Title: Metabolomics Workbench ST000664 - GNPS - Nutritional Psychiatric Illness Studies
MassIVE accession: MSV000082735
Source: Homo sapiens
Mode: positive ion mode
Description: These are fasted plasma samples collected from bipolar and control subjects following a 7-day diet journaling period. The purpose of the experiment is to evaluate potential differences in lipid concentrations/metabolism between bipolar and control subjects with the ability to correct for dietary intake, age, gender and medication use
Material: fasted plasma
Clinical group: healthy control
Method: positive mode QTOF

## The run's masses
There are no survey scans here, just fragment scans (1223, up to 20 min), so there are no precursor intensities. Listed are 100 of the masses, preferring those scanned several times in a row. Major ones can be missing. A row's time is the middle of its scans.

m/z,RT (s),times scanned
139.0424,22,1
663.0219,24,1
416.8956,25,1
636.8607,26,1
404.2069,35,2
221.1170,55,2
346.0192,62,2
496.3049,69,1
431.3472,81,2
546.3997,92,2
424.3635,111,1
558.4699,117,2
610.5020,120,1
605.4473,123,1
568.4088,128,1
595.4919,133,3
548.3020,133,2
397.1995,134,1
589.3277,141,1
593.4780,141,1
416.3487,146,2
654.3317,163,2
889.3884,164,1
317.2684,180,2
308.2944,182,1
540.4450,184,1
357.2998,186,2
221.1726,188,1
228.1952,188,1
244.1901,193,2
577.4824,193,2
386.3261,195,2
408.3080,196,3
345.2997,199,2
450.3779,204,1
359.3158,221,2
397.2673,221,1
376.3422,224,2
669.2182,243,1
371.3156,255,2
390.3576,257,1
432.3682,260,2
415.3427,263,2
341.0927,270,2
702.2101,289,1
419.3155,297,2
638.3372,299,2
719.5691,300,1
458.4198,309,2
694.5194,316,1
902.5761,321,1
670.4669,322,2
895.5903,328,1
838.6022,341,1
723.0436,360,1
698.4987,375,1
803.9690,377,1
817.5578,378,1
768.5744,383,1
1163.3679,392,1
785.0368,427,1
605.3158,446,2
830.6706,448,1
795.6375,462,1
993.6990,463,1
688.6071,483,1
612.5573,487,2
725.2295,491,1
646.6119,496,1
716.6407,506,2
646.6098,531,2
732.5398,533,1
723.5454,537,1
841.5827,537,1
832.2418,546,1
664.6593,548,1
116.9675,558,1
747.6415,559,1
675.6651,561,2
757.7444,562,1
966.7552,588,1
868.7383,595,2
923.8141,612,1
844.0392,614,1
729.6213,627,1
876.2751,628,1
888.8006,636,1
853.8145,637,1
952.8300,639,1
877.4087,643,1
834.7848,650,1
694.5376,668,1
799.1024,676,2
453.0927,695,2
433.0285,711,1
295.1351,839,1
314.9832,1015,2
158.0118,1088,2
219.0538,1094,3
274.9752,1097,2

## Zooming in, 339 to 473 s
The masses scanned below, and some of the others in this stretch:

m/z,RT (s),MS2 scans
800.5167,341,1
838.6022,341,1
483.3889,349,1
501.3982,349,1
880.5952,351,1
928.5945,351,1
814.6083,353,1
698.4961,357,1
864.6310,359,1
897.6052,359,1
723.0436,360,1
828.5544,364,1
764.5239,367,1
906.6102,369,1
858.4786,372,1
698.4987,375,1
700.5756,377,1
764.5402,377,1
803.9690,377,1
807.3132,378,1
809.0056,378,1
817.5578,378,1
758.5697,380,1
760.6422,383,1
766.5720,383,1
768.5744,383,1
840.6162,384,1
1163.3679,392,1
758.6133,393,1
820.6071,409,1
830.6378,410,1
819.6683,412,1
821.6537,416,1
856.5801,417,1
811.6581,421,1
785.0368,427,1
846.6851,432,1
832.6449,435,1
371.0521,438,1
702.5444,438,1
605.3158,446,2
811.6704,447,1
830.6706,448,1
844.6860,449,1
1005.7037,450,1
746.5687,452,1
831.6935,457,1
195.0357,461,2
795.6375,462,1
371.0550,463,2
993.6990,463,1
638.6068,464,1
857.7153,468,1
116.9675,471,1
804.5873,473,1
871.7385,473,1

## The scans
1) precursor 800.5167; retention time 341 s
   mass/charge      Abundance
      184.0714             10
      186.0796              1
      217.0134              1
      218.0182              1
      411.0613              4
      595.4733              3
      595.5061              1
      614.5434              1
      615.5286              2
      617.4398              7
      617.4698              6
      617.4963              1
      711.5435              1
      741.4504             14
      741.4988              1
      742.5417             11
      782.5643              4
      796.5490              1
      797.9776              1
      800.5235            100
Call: A weak lead: PC 36:6, C44H76NO8P, [M+Na]+. This scan alone may not settle the call.
Annotated peaks: m/z 800.5235 C44H76NNaO8P+ precursor | m/z 741.4504 C41H67NaO8P+ (C3H9N lost) | m/z 218.0182 C5H10NNaO5P+

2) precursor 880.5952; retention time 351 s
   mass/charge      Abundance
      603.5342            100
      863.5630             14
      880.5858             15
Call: C45H87NO13P+; most likely C45H83O13P as [M+NH4]+. No structure assigned.
Annotated peaks: m/z 880.5858 C45H87NO13P+ precursor | m/z 863.5630 C45H84O13P+ (NH3 lost) | m/z 603.5342 C39H71O4+

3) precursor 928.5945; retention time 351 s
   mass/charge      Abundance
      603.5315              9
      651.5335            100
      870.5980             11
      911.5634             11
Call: [M+NH4]+ of PI 40:6, C49H83O13P (rule-based lipid annotation). Sum composition; the individual chains are not resolved.
Annotated peaks: m/z 911.5634 C49H84O13P+ (NH3 lost) | m/z 603.5315 C39H71O4+

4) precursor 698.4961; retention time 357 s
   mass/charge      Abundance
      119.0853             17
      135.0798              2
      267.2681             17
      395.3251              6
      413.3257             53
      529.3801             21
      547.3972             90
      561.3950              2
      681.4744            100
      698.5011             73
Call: Ion formula probably C42H68NO7+.
Candidates for C42H64O7 [M+NH4]+, with the chance of each: 0.23 CCCCCCCCCCCCCCCCCC(=O)OCC(O)C1OC(c2ccc(C)c(C)c2)OC2COC(c3ccc(C)c(C)c3)OC21 | 0.77 not listed
Annotated peaks: m/z 698.5011 C42H68NO7+ precursor | m/z 681.4744 C42H65O7+ (NH3 lost) | m/z 547.3972 C33H55O6+ | m/z 413.3257 C24H45O5+ | m/z 267.2681 C18H35O+ | m/z 119.0853 C9H11+

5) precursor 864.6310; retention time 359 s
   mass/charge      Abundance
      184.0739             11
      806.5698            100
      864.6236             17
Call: Ion formula C46H88NO13+; adduct and structure open. The selected precursor is its M+2 isotope peak.

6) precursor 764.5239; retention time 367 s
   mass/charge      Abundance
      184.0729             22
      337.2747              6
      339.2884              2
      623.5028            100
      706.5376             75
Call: Ion formula C43H75NO8P+; adduct and structure open. Likely class: Glycerophospholipids.
Annotated peaks: m/z 623.5028 C41H67O4+ | m/z 337.2747 C21H37O3+ | m/z 184.0729 C5H15NO4P+

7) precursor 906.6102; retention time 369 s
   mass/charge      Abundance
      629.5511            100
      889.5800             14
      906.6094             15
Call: Likely the lipid PI 38:3 (C47H85O13P, [M+NH4]+).
Annotated peaks: m/z 906.6094 C47H89NO13P+ precursor | m/z 889.5800 C47H86O13P+ (NH3 lost) | m/z 629.5511 C41H73O4+

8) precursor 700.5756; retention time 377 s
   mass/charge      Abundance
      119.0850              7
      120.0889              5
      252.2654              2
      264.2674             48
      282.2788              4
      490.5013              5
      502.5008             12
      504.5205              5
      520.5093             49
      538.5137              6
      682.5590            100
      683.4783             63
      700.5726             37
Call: The fragments point to hexosylceramide: HexCer 18:1;O2/16:0, C40H77NO8, [M+H]+.
Annotated peaks: m/z 700.5726 C40H78NO8+ precursor | m/z 682.5590 C40H76NO7+ (H2O lost) | m/z 520.5093 C34H66NO2+ | m/z 502.5008 C34H64NO+ | m/z 490.5013 C33H64NO+ | m/z 264.2674 C18H34N+ | m/z 119.0850 C9H11+

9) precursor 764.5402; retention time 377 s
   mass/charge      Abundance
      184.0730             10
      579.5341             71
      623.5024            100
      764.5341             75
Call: Lipid: PS 34:0 (C40H78NO10P, [M+H]+).
Annotated peaks: m/z 623.5024 C34H72O7P+ | m/z 579.5341 C37H71O4+

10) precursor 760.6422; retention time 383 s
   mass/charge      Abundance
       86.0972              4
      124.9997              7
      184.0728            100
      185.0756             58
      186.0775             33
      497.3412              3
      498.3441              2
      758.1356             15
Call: [M+H]+ of SM 38:1;O2, C43H87N2O6P. The selected precursor is its M+1 isotope peak.

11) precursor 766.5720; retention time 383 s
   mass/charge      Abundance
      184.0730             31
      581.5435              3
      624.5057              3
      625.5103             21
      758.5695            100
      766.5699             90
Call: Ion formula C44H81NO7P+; adduct and structure open.

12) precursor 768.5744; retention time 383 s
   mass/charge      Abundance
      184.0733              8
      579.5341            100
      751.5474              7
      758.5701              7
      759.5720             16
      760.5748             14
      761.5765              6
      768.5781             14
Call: [M+NH4]+ of PG 34:0, C40H79O10P (rule-based lipid annotation). Only the total of carbons and double bonds is known.
Annotated peaks: m/z 768.5781 C40H83NO10P+ precursor | m/z 751.5474 C40H80O10P+ (NH3 lost) | m/z 579.5341 C37H71O4+

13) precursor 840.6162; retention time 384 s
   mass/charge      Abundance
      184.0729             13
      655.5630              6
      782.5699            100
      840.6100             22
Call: Ion formula probably C47H87NO9P+. Another ion of the same compound would help confirm this.
Annotated peaks: m/z 840.6100 C47H87NO9P+ precursor | m/z 782.5699 C44H81NO8P+ (C3H6O lost) | m/z 655.5630 C43H75O4+ | m/z 184.0729 C5H15NO4P+

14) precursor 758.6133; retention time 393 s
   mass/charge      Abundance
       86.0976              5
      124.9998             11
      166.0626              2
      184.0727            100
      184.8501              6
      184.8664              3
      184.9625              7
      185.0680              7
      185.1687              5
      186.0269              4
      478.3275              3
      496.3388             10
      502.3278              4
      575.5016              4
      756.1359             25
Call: C42H85N3O6P+; most likely C42H81N2O6P as [M+NH4]+. No structure assigned.
Annotated peaks: m/z 185.0680 C4H14N2O4P+ | m/z 124.9998 C2H6O4P+

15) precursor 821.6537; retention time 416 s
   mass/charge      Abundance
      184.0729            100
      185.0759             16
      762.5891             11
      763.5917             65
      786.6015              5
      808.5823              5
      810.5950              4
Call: Likely the lipid SM 43:5;O2 (C48H89N2O6P, [M+H]+).
Annotated peaks: m/z 763.5917 C45H82NO6P+• | m/z 762.5891 C46H83O6P+• | m/z 184.0729 C5H15NO4P+

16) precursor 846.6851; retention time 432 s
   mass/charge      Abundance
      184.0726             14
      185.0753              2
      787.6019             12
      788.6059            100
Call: Ion formula probably C48H95NO8P+. The selected precursor is its M+2 isotope peak.

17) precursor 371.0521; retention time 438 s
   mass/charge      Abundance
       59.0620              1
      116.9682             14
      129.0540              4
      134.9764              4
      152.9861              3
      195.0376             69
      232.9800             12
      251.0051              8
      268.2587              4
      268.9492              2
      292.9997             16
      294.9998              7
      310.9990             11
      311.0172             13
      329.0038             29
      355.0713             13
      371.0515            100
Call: Reads as metal adduct ion. This scan alone may not settle the call.

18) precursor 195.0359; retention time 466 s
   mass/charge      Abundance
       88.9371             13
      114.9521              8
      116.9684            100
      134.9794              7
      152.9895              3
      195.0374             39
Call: Reads as inorganic or metal-containing ion.

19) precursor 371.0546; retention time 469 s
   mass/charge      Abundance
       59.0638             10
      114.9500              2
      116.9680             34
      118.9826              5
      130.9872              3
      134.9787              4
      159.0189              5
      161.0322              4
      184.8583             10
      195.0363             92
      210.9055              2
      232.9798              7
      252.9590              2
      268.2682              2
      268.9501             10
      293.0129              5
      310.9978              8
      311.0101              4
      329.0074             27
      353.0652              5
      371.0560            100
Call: Reads as metal adduct ion.

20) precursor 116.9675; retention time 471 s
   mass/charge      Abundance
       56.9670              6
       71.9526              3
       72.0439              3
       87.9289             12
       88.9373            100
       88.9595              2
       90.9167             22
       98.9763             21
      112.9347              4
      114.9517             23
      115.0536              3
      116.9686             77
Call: Reads as inorganic or metal-containing ion.

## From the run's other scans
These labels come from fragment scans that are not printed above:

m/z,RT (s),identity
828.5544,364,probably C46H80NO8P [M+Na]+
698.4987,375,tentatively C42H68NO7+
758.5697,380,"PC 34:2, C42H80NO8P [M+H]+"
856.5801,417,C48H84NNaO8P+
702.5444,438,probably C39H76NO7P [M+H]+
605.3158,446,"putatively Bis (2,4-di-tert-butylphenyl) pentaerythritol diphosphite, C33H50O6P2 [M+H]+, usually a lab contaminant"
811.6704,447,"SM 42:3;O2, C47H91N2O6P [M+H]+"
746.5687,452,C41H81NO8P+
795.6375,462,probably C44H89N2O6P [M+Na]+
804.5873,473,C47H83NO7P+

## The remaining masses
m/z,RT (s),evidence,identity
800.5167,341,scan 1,"tentatively PC 36:6, C44H76NO8P [M+Na]+"
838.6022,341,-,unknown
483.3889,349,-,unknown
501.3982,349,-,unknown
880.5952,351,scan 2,probably C45H83O13P [M+NH4]+
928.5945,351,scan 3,"PI 40:6, C49H83O13P [M+NH4]+"
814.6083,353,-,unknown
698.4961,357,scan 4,tentatively C42H68NO7+
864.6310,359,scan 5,perhaps an isotope peak of C46H88NO13+
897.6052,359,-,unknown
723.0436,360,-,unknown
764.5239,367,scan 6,C43H75NO8P+
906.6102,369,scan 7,"likely PI 38:3, C47H85O13P [M+NH4]+"
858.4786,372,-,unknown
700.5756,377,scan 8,"HexCer 18:1;O2/16:0, C40H77NO8 [M+H]+"
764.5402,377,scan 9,"PS 34:0, C40H78NO10P [M+H]+"
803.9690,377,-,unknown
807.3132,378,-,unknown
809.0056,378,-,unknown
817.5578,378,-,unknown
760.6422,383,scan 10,perhaps an isotope peak of C43H88N2O6P+
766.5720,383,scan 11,probably C44H81NO7P+
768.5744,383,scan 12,"PG 34:0 or its isomer BMP, C40H79O10P [M+NH4]+"
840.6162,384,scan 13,tentatively C47H87NO9P+
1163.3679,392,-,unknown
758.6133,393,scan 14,probably C42H81N2O6P [M+NH4]+
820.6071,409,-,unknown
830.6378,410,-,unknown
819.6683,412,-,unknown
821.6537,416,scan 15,"likely SM 43:5;O2, C48H89N2O6P [M+H]+"
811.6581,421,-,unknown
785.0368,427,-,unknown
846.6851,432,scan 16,perhaps an isotope peak of C48H95NO8P+
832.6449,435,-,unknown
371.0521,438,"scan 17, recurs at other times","probably a metal adduct ion (perhaps background, or a peak's tail)"
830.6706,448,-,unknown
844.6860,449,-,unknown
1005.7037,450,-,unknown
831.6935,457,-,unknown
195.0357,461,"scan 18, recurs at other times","probably an inorganic or metal-containing ion (perhaps background, or a peak's tail)"
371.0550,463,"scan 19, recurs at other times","probably a metal adduct ion (perhaps background, or a peak's tail)"
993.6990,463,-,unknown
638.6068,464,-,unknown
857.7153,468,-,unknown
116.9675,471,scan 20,probably an inorganic or metal-containing ion
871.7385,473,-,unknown